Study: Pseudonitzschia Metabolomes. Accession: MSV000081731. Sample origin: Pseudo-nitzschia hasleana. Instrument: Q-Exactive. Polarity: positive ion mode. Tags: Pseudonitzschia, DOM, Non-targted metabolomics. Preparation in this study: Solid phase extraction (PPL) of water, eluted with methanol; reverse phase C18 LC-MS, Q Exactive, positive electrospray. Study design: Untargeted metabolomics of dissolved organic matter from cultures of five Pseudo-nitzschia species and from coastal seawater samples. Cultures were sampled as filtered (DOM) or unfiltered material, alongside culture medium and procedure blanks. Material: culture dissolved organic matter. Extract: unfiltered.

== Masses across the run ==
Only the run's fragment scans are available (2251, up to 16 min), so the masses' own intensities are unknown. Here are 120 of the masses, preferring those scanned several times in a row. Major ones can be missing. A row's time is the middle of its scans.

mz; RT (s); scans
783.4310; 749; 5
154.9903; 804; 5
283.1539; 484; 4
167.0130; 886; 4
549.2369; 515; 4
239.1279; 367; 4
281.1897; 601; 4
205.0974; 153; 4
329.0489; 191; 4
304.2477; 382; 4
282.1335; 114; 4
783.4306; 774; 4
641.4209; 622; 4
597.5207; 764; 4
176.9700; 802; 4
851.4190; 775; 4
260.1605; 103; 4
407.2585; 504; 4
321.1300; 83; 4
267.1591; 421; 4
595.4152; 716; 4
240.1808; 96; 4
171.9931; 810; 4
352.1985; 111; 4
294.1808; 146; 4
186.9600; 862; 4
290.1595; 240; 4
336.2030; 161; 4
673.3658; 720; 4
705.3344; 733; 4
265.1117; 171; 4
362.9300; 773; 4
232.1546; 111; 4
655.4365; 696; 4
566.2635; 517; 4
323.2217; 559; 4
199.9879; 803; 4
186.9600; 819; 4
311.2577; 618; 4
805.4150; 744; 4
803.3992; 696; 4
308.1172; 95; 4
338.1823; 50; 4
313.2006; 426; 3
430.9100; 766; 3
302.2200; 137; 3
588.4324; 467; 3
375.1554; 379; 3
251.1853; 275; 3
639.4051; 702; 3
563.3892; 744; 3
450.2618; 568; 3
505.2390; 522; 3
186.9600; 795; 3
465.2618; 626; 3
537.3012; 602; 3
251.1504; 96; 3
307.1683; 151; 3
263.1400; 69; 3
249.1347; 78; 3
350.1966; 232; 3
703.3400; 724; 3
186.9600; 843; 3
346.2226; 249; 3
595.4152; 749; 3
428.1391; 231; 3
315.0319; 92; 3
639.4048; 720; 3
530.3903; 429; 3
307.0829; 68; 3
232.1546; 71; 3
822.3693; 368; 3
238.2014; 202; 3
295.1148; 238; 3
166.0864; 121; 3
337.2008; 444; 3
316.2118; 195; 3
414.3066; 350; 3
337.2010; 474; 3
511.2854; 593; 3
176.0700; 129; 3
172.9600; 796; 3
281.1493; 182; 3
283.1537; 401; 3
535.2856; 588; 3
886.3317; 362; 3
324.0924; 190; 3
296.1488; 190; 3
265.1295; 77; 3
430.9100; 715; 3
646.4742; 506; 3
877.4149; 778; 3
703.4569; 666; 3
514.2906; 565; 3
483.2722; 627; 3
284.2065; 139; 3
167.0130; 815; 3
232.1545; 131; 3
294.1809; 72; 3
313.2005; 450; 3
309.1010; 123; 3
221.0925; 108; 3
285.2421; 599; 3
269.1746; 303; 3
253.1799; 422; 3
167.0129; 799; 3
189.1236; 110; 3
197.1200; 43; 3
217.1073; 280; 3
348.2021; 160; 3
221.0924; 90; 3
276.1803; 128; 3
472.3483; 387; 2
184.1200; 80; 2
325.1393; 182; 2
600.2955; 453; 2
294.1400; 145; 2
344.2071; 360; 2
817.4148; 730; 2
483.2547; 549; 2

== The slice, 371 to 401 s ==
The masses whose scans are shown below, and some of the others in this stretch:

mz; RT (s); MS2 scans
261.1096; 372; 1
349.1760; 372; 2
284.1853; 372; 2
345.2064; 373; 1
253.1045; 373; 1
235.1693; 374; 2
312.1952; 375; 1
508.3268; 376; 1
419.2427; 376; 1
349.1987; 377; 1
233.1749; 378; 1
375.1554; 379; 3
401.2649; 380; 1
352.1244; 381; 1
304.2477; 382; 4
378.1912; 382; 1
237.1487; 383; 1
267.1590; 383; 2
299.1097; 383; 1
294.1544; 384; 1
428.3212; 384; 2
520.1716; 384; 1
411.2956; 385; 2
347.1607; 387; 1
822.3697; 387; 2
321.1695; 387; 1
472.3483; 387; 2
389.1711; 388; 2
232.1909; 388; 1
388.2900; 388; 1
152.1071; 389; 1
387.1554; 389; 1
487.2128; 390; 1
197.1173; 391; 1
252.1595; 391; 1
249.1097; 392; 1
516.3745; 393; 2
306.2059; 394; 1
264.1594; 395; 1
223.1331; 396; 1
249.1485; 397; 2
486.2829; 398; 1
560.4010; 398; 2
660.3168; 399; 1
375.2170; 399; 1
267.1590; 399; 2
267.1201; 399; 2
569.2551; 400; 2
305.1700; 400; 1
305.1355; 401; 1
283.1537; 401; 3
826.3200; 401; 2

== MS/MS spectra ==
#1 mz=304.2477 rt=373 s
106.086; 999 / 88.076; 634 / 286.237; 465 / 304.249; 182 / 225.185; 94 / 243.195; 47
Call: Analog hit: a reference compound | O=C(CCCCCCCCCO)N(CCO)CCO | [M+H]+ | delta +28.0313 | +C2H4. Formula C16H33NO4, [M+H]+. Likely change: C2H4 more (chain two carbons longer, or two methyls). The scaffold is a hypothesis.
Assigned peaks:
- 304.249: C16H34NO4+ (precursor)
- 286.237: C16H32NO3+ loss of H2O
- 243.195: C14H27O3+ loss of C2H7NO
- 106.086: C4H12NO2+
- 88.076: C4H10NO+

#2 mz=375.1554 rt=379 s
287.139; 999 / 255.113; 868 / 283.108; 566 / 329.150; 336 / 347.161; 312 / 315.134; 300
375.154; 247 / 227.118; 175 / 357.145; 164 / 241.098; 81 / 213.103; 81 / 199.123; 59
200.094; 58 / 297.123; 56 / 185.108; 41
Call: Ion C19H23N2O6+, likely [M+H]+ of C19H22N2O6; structure open.
Assigned peaks:
- 375.154: C19H23N2O6+ (precursor)
- 357.145: C19H21N2O5+ loss of H2O
- 347.161: C18H23N2O5+ loss of CO
- 329.150: C18H21N2O4+ loss of CH2O2
- 315.134: C17H19N2O4+ loss of C2H4O2
- 297.123: C17H17N2O3+ loss of C2H6O3
- 287.139: C16H19N2O3+ loss of C3H4O3
- 283.108: C16H15N2O3+ loss of C3H8O3
- 255.113: C15H15N2O2+
- 241.098: C14H13N2O2+
- 227.118: C14H15N2O+
- 213.103: C13H13N2O+
- 199.123: C13H15N2+
- 185.108: C12H13N2+
Candidates for C19H22N2O6 [M+H]+, with the chance of each:
- 0.08 COC(=O)CCc1c(C=O)[nH]c(C=C2NC(=O)C(CCC(=O)O)=C2C)c1C (in silico)
- 0.04 Cc1c(C=O)[nH]c(Cc2[nH]c(C=O)c(C)c2CCC(=O)O)c1CCC(=O)O
- 0.03 COC(=O)CCc1c(C=C2NC(=O)C(C)=C2CCC(=O)O)[nH]c(C=O)c1C (in silico)
- 0.03 COC(=O)CCC1=C(C)C(=O)NC1=Cc1[nH]c(C=O)c(C)c1CCC(=O)O (in silico)
- 0.82 other

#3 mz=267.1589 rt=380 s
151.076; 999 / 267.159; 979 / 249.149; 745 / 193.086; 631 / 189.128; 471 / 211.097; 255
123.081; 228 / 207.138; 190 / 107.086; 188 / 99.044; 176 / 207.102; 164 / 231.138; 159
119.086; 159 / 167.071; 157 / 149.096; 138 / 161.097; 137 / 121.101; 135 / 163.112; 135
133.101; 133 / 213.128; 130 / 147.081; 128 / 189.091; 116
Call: Ion C15H23O4+, likely [M+H]+ of C15H22O4; structure open.
Assigned peaks:
- 267.159: C15H23O4+ (precursor)
- 249.149: C15H21O3+ loss of H2O
- 231.138: C15H19O2+ loss of 2 H2O
- 213.128: C15H17O+ loss of 3 H2O
- 211.097: C11H15O4+ loss of C4H8
- 207.138: C13H19O2+ loss of C2H4O2
- 207.102: C12H15O3+ loss of C3H8O
- 193.086: C11H13O3+ loss of C4H10O
- 189.128: C13H17O+ loss of C2H6O3
- 189.091: C12H13O2+
- 167.071: C9H11O3+
- 163.112: C11H15O+
- 161.097: C11H13O+
- 151.076: C9H11O2+
- 149.096: C10H13O+
- 147.081: C10H11O+
- 133.101: C10H13+
- 123.081: C8H11O+
- 121.101: C9H13+
- 119.086: C9H11+
- 107.086: C8H11+
- 99.044: C5H7O2+

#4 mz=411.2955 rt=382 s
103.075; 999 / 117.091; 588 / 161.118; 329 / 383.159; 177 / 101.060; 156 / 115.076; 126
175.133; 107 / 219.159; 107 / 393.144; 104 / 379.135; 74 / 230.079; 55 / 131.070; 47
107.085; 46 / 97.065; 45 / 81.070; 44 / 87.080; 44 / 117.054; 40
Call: Ion C20H43O8+, likely [M+H]+ of C20H42O8; structure open.
Assigned peaks:
- 219.159: C11H23O4+
- 175.133: C9H19O3+
- 161.118: C8H17O3+
- 131.070: C6H11O3+
- 117.091: C6H13O2+
- 117.054: C5H9O3+
- 115.076: C6H11O2+
- 107.085: C8H11+
- 103.075: C5H11O2+
- 101.060: C5H9O2+
- 97.065: C6H9O+
- 87.080: C5H11O+
- 81.070: C6H9+
Candidates for C20H42O8 [M+H]+, with the chance of each:
- 0.06 CC(O)COC(C)COC(C)COC(C)COC(C)COC(C)COCCO (in silico)
- 0.05 CC(CO)OCC(C)OCC(C)OCC(C)OCC(C)OCC(C)OCCO (in silico)
- 0.03 CCOCC(O)COC(C)COC(C)COC(C)COC(C)COC(C)CO
- 0.86 other

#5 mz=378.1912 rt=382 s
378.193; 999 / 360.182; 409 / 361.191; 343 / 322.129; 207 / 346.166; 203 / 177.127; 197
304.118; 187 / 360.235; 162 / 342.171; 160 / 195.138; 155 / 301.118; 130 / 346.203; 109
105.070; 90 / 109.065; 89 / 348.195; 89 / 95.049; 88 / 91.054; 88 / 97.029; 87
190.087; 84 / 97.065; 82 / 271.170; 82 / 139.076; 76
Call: The ion is C20H28NO6+.
Assigned peaks:
- 378.193: C20H28NO6+ (precursor)
- 360.182: C20H26NO5+ loss of H2O
- 346.166: C19H24NO5+ loss of CH4O
- 342.171: C20H24NO4+ loss of 2 H2O
- 322.129: C16H20NO6+ loss of C4H8
- 304.118: C16H18NO5+ loss of C4H10O
- 271.170: C18H23O2+
- 195.138: C12H19O2+
- 190.087: C11H12NO2+
- 177.127: C12H17O+
- 139.076: C8H11O2+
- 109.065: C7H9O+
- 105.070: C8H9+
- 97.065: C6H9O+
- 97.029: C5H5O2+
- 95.049: C6H7O+
- 91.054: C7H7+

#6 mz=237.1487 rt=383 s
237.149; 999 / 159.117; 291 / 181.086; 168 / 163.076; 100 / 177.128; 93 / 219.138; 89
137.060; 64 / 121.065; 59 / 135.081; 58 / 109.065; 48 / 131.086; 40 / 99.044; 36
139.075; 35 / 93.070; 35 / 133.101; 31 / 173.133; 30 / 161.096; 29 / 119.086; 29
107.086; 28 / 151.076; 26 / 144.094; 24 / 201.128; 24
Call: The ion is C14H21O3+.
Assigned peaks:
- 237.149: C14H21O3+ (precursor)
- 219.138: C14H19O2+ loss of H2O
- 201.128: C14H17O+ loss of 2 H2O
- 181.086: C10H13O3+ loss of C4H8
- 177.128: C12H17O+ loss of C2H4O2
- 173.133: C13H17+ loss of CH2O2 + H2O
- 163.076: C10H11O2+ loss of C4H10O
- 161.096: C11H13O+ loss of C3H8O2
- 159.117: C12H15+ loss of C2H6O3
- 151.076: C9H11O2+ loss of C5H10O
- 139.075: C8H11O2+ loss of C6H10O
- 137.060: C8H9O2+
- 135.081: C9H11O+
- 133.101: C10H13+
- 131.086: C10H11+
- 121.065: C8H9O+
- 119.086: C9H11+
- 109.065: C7H9O+
- 107.086: C8H11+
- 99.044: C5H7O2+
- 93.070: C7H9+

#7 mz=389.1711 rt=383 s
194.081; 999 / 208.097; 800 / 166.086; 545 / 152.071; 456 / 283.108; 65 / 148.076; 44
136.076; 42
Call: Ion C20H25N2O6+, likely [M+H]+ of C20H24N2O6; structure open.
Assigned peaks:
- 283.108: C16H15N2O3+
- 208.097: C11H14NO3+
- 194.081: C10H12NO3+
- 166.086: C9H12NO2+
- 152.071: C8H10NO2+
- 148.076: C9H10NO+
- 136.076: C8H10NO+
Candidates for C20H24N2O6 [M+H]+, with the chance of each:
- 0.45 COC(=O)CCc1c(Cc2[nH]c(C=O)c(C)c2CCC(=O)O)[nH]c(C=O)c1C
- 0.55 other

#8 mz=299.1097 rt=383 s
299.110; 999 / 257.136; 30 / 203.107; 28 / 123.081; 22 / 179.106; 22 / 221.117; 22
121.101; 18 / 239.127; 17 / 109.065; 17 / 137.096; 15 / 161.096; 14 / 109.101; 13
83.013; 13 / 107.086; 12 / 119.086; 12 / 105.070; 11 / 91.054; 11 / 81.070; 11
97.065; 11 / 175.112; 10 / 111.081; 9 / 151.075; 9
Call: Ion C12H20NaO7+, likely [M+Na]+ of C12H20O7; structure open. This ion alone may not settle the call.
Assigned peaks:
- 299.110: C12H20NaO7+ (precursor)
- 179.106: C11H15O2+
- 161.096: C11H13O+
- 151.075: C9H11O2+
- 137.096: C9H13O+
- 123.081: C8H11O+
- 121.101: C9H13+
- 119.086: C9H11+
- 111.081: C7H11O+
- 109.101: C8H13+
- 109.065: C7H9O+
- 107.086: C8H11+
- 105.070: C8H9+
- 97.065: C6H9O+
- 91.054: C7H7+
- 83.013: C4H3O2+
- 81.070: C6H9+

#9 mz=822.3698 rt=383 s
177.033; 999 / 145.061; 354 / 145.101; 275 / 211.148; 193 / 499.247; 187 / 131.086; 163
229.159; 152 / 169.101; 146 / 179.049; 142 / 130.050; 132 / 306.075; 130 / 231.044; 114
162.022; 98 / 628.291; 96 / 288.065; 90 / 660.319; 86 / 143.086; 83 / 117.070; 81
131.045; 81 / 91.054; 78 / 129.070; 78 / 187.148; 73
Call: By mass alone: 169.101 C13H13+, 145.101 C11H13+, 145.061 C5H9N2O3+, 143.086 C11H11+, 131.086 C10H11+, 130.050 C5H8NO3+, 129.070 C10H9+, 117.070 C9H9+, 91.054 C7H7+.

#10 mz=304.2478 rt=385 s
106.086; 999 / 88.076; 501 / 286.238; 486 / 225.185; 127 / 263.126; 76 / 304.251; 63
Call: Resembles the [M+H]+ spectrum of a known compound (O=C(CCCCCCCCCO)N(CCO)CCO, m/z 276.2169); the precursor differs by +C2H4. Formula C16H33NO4, [M+H]+. The link is tentative.
Assigned peaks:
- 304.251: C16H34NO4+ (precursor)
- 286.238: C16H32NO3+ loss of H2O
- 106.086: C4H12NO2+
- 88.076: C4H10NO+

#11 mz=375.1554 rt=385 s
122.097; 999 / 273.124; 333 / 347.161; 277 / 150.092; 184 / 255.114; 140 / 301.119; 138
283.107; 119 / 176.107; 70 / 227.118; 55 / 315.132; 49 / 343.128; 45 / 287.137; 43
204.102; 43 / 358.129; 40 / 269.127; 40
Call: Ion formula probably C19H23N2O6+.
Assigned peaks:
- 358.129: C19H20NO6+ loss of NH3
- 347.161: C18H23N2O5+ loss of CO
- 343.128: C18H19N2O5+ loss of CH4O
- 301.119: C16H17N2O4+ loss of C3H6O2
- 283.107: C16H15N2O3+ loss of C3H8O3
- 273.124: C15H17N2O3+
- 255.114: C15H15N2O2+
- 227.118: C14H15N2O+
- 204.102: C12H14NO2+
- 176.107: C11H14NO+
- 150.092: C9H12NO+
- 122.097: C8H12N+

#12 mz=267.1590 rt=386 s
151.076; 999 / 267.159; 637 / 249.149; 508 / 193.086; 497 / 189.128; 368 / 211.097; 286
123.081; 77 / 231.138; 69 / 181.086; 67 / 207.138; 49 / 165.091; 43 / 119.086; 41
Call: The ion is C15H23O4+.
Assigned peaks:
- 267.159: C15H23O4+ (precursor)
- 249.149: C15H21O3+ loss of H2O
- 231.138: C15H19O2+ loss of 2 H2O
- 211.097: C11H15O4+ loss of C4H8
- 207.138: C13H19O2+ loss of C2H4O2
- 193.086: C11H13O3+ loss of C4H10O
- 189.128: C13H17O+ loss of C2H6O3
- 181.086: C10H13O3+ loss of C5H10O
- 165.091: C10H13O2+
- 151.076: C9H11O2+
- 123.081: C8H11O+
- 119.086: C9H11+

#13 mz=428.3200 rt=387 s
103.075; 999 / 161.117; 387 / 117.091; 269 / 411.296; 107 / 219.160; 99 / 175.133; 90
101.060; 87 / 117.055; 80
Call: Appears at about the same time as scan 4, and the two masses fit one molecule, C20H42O8, as [M+H]+ there and [M+NH4]+ here. So this ion is probably C20H46NO8+.
Assigned peaks:
- 411.296: C20H43O8+ loss of NH3
- 219.160: C11H23O4+
- 175.133: C9H19O3+
- 161.117: C8H17O3+
- 117.091: C6H13O2+
- 117.055: C5H9O3+
- 103.075: C5H11O2+
- 101.060: C5H9O2+

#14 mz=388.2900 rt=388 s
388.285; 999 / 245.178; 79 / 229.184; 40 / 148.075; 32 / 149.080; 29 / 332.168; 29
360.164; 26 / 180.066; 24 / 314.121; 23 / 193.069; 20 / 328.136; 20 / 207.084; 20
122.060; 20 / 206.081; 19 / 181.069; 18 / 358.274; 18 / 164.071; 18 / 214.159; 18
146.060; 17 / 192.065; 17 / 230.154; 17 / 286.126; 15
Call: By mass alone: 122.060 C7H8NO+.

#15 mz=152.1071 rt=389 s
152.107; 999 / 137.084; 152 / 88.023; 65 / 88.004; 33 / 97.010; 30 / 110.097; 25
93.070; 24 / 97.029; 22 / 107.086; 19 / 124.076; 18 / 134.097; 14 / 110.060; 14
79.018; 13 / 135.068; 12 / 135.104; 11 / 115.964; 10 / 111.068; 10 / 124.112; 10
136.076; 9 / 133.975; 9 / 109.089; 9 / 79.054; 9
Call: Ion C9H14NO+, likely [M+H]+ of C9H13NO; structure open.
Assigned peaks:
- 152.107: C9H14NO+ (precursor)
- 137.084: C8H11NO+•
- 136.076: C8H10NO+ loss of CH4
- 134.097: C9H12N+ loss of H2O
- 124.112: C8H14N+ loss of CO
- 124.076: C7H10NO+ loss of C2H4
- 110.097: C7H12N+ loss of C2H2O
- 110.060: C6H8NO+ loss of C3H6
- 107.086: C8H11+ loss of CH3NO
- 93.070: C7H9+ loss of C2H5NO
- 79.054: C6H7+ loss of C3H7NO
- 79.018: C5H3O+ loss of C4H11N

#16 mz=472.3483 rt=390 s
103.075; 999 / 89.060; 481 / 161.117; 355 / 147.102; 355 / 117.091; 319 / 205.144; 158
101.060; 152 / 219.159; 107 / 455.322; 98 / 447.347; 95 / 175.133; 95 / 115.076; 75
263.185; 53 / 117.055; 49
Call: Ion C22H50NO9+, likely [M+NH4]+ of C22H46O9; structure open.
Assigned peaks:
- 455.322: C22H47O9+ loss of NH3
- 219.159: C11H23O4+
- 205.144: C10H21O4+
- 175.133: C9H19O3+
- 161.117: C8H17O3+
- 147.102: C7H15O3+
- 117.091: C6H13O2+
- 117.055: C5H9O3+
- 115.076: C6H11O2+
- 103.075: C5H11O2+
- 101.060: C5H9O2+
- 89.060: C4H9O2+

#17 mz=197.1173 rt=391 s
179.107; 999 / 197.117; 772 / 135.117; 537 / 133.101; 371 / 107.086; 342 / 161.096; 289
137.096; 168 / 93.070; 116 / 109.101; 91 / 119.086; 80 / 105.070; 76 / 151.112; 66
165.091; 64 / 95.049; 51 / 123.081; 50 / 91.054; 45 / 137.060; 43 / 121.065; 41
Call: C11H16O3, seen as [M+H]+. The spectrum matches Loliolide, CC1(C)CC(O)CC2(C)OC(=O)C=C12 (MSI level 2).
Assigned peaks:
- 197.117: C11H17O3+ (precursor)
- 179.107: C11H15O2+ loss of H2O
- 161.096: C11H13O+ loss of 2 H2O
- 151.112: C10H15O+ loss of CH2O2
- 137.096: C9H13O+ loss of C2H4O2
- 137.060: C8H9O2+ loss of C3H8O
- 135.117: C10H15+ loss of CH2O3
- 133.101: C10H13+ loss of CH2O2 + H2O
- 123.081: C8H11O+ loss of C3H6O2
- 121.065: C8H9O+ loss of C3H8O2
- 119.086: C9H11+ loss of C2H6O3
- 109.101: C8H13+ loss of C3H4O3
- 107.086: C8H11+ loss of C3H6O3
- 105.070: C8H9+ loss of C3H8O3
- 95.049: C6H7O+
- 93.070: C7H9+
- 91.054: C7H7+

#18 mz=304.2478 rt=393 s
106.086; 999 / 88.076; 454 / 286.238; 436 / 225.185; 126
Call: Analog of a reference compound (O=C(CCCCCCCCCO)N(CCO)CCO); mass difference +28.0313, +C2H4. Formula C16H33NO4, [M+H]+. The link is tentative.
Assigned peaks:
- 286.238: C16H32NO3+ loss of H2O
- 106.086: C4H12NO2+
- 88.076: C4H10NO+

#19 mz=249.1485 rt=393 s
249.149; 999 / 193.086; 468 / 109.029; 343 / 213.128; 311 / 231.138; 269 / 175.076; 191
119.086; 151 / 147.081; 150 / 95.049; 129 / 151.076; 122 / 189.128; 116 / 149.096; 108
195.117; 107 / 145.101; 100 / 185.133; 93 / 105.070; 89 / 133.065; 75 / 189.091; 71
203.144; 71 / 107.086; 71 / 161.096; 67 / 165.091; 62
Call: The ion is C15H21O3+.
Assigned peaks:
- 249.149: C15H21O3+ (precursor)
- 231.138: C15H19O2+ loss of H2O
- 213.128: C15H17O+ loss of 2 H2O
- 203.144: C14H19O+ loss of CH2O2
- 195.117: C15H15+ loss of 3 H2O
- 193.086: C11H13O3+ loss of C4H8
- 189.128: C13H17O+ loss of C2H4O2
- 189.091: C12H13O2+ loss of C3H8O
- 185.133: C14H17+ loss of CH2O2 + H2O
- 175.076: C11H11O2+ loss of C4H10O
- 165.091: C10H13O2+ loss of C5H8O
- 161.096: C11H13O+ loss of C4H8O2
- 151.076: C9H11O2+ loss of C6H10O
- 149.096: C10H13O+
- 147.081: C10H11O+
- 145.101: C11H13+
- 133.065: C9H9O+
- 119.086: C9H11+
- 109.029: C6H5O2+
- 107.086: C8H11+
- 105.070: C8H9+
- 95.049: C6H7O+

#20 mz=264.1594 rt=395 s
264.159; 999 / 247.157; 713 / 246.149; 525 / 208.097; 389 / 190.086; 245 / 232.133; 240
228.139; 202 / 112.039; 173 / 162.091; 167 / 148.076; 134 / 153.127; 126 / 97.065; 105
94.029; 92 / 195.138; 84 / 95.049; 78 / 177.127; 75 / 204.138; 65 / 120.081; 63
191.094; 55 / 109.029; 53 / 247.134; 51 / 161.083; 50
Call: The ion is C15H22NO3+.
Assigned peaks:
- 264.159: C15H22NO3+ (precursor)
- 247.157: C15H21NO2+•
- 247.134: C15H19O3+ loss of NH3
- 246.149: C15H20NO2+ loss of H2O
- 232.133: C14H18NO2+ loss of CH4O
- 228.139: C15H18NO+ loss of 2 H2O
- 208.097: C11H14NO3+ loss of C4H8
- 204.138: C13H18NO+ loss of C2H4O2
- 195.138: C12H19O2+ loss of C3H3NO
- 190.086: C11H12NO2+ loss of C4H10O
- 177.127: C12H17O+ loss of C3H5NO2
- 162.091: C10H12NO+
- 153.127: C10H17O+
- 148.076: C9H10NO+
- 120.081: C8H10N+
- 112.039: C5H6NO2+
- 109.029: C6H5O2+
- 97.065: C6H9O+
- 95.049: C6H7O+
- 94.029: C5H4NO+

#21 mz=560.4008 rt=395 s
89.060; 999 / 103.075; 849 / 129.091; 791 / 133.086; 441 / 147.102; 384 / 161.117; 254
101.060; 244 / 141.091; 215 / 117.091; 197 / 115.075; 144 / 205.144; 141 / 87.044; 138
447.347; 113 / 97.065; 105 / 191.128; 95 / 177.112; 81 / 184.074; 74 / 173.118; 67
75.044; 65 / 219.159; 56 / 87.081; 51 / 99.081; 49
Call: Ion C26H58NO11+, likely [M+NH4]+ of C26H54O11; structure open.
Assigned peaks:
- 219.159: C11H23O4+
- 205.144: C10H21O4+
- 191.128: C9H19O4+
- 177.112: C8H17O4+
- 173.118: C9H17O3+
- 161.117: C8H17O3+
- 147.102: C7H15O3+
- 141.091: C8H13O2+
- 133.086: C6H13O3+
- 129.091: C7H13O2+
- 117.091: C6H13O2+
- 115.075: C6H11O2+
- 103.075: C5H11O2+
- 101.060: C5H9O2+
- 99.081: C6H11O+
- 97.065: C6H9O+
- 89.060: C4H9O2+
- 87.081: C5H11O+
- 87.044: C4H7O2+
- 75.044: C3H7O2+

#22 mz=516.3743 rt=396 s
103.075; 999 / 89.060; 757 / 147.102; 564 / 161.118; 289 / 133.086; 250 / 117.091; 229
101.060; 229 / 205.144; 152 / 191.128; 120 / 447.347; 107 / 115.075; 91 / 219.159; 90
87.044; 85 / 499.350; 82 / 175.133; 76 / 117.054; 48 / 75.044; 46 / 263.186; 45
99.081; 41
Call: Ion C24H54NO10+, likely [M+NH4]+ of C24H50O10; structure open. Class: Organooxygen compounds.
Assigned peaks:
- 499.350: C24H51O10+ loss of NH3
- 263.186: C13H27O5+
- 219.159: C11H23O4+
- 205.144: C10H21O4+
- 191.128: C9H19O4+
- 175.133: C9H19O3+
- 161.118: C8H17O3+
- 147.102: C7H15O3+
- 133.086: C6H13O3+
- 117.091: C6H13O2+
- 117.054: C5H9O3+
- 115.075: C6H11O2+
- 103.075: C5H11O2+
- 101.060: C5H9O2+
- 99.081: C6H11O+
- 89.060: C4H9O2+
- 87.044: C4H7O2+
- 75.044: C3H7O2+

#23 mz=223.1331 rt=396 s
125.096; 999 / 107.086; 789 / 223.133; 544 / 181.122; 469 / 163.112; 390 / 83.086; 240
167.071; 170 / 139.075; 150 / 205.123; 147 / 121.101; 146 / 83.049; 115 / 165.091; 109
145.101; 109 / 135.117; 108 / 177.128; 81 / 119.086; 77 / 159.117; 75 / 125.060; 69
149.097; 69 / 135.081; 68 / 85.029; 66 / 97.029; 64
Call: The ion is C13H19O3+.
Assigned peaks:
- 223.133: C13H19O3+ (precursor)
- 205.123: C13H17O2+ loss of H2O
- 181.122: C11H17O2+ loss of C2H2O
- 177.128: C12H17O+ loss of CH2O2
- 167.071: C9H11O3+ loss of C4H8
- 165.091: C10H13O2+ loss of C3H6O
- 163.112: C11H15O+ loss of C2H4O2
- 159.117: C12H15+ loss of CH2O2 + H2O
- 149.097: C10H13O+ loss of C3H6O2
- 145.101: C11H13+ loss of C2H6O3
- 139.075: C8H11O2+ loss of C5H8O
- 135.117: C10H15+ loss of C3H4O3
- 135.081: C9H11O+ loss of C4H8O2
- 125.096: C8H13O+ loss of C5H6O2
- 125.060: C7H9O2+ loss of C6H10O
- 121.101: C9H13+
- 119.086: C9H11+
- 107.086: C8H11+
- 97.029: C5H5O2+
- 85.029: C4H5O2+
- 83.086: C6H11+
- 83.049: C5H7O+

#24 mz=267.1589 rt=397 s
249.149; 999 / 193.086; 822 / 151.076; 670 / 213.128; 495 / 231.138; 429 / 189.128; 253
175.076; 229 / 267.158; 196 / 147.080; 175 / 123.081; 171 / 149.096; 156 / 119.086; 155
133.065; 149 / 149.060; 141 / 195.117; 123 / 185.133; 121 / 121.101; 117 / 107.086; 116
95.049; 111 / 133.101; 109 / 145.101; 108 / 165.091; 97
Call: The ion is C15H23O4+.
Assigned peaks:
- 267.158: C15H23O4+ (precursor)
- 249.149: C15H21O3+ loss of H2O
- 231.138: C15H19O2+ loss of 2 H2O
- 213.128: C15H17O+ loss of 3 H2O
- 195.117: C15H15+
- 193.086: C11H13O3+ loss of C4H10O
- 189.128: C13H17O+ loss of C2H6O3
- 185.133: C14H17+
- 165.091: C10H13O2+
- 151.076: C9H11O2+
- 149.096: C10H13O+
- 149.060: C9H9O2+
- 147.080: C10H11O+
- 145.101: C11H13+
- 133.101: C10H13+
- 133.065: C9H9O+
- 123.081: C8H11O+
- 121.101: C9H13+
- 119.086: C9H11+
- 107.086: C8H11+
- 95.049: C6H7O+

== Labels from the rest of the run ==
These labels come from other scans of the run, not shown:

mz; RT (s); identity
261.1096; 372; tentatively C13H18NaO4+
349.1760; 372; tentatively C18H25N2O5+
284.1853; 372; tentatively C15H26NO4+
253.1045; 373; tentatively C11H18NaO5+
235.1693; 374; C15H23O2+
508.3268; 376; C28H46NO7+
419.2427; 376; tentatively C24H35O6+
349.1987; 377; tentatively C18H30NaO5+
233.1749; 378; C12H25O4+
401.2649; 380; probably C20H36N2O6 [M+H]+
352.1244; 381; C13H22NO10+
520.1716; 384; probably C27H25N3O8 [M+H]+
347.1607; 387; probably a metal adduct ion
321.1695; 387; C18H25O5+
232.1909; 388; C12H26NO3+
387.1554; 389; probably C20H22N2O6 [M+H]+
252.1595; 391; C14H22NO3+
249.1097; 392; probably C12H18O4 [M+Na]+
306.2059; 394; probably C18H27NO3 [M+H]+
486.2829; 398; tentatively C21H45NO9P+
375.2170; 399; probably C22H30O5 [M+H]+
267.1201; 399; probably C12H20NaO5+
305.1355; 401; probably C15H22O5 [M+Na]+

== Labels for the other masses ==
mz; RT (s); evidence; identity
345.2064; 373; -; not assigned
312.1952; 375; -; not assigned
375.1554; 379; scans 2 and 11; probably C19H22N2O6 [M+H]+
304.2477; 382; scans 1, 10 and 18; probably C16H33NO4 [M+H]+
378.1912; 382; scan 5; C20H28NO6+
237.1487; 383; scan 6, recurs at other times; C14H21O3+ (perhaps background, or a peak's tail)
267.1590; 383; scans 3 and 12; probably C15H22O4 [M+H]+
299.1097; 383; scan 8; probably C12H20O7 [M+Na]+
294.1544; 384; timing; probably [M+NH4]+ of the molecule that gives 299.1097 (C12H20O7)
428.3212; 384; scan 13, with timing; probably [M+NH4]+ of the molecule that gives 411.2956 (C20H42O8)
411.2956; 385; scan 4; probably C20H42O8 [M+H]+
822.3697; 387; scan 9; not assigned
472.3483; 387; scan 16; probably C22H46O9 [M+NH4]+
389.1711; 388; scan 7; probably C20H24N2O6 [M+H]+
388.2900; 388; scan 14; not assigned
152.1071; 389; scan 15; probably C9H13NO [M+H]+
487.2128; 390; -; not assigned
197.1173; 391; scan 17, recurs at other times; putatively Loliolide, C11H16O3 [M+H]+ (perhaps background, or a peak's tail)
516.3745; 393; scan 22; probably C24H50O10 [M+NH4]+
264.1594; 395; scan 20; C15H22NO3+
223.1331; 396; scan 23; C13H19O3+
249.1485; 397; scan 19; C15H21O3+
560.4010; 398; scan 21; probably C26H54O11 [M+NH4]+
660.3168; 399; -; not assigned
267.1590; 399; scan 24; C15H23O4+
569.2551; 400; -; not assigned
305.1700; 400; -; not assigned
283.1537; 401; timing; probably [M+H]+ of the molecule that gives 305.1355 (C15H22O5)
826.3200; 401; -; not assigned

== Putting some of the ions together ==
- At 383 s, 2 masses probably come from one molecule, C12H20O7: 299.1097 [M+Na]+ and 294.1544 [M+NH4]+.
- At 385 s, 2 masses probably come from one molecule, C20H42O8: 411.2956 [M+H]+ and 428.3212 [M+NH4]+.
- At 401 s, 2 masses probably come from one molecule, C15H22O5: 305.1355 [M+Na]+ and 283.1537 [M+H]+.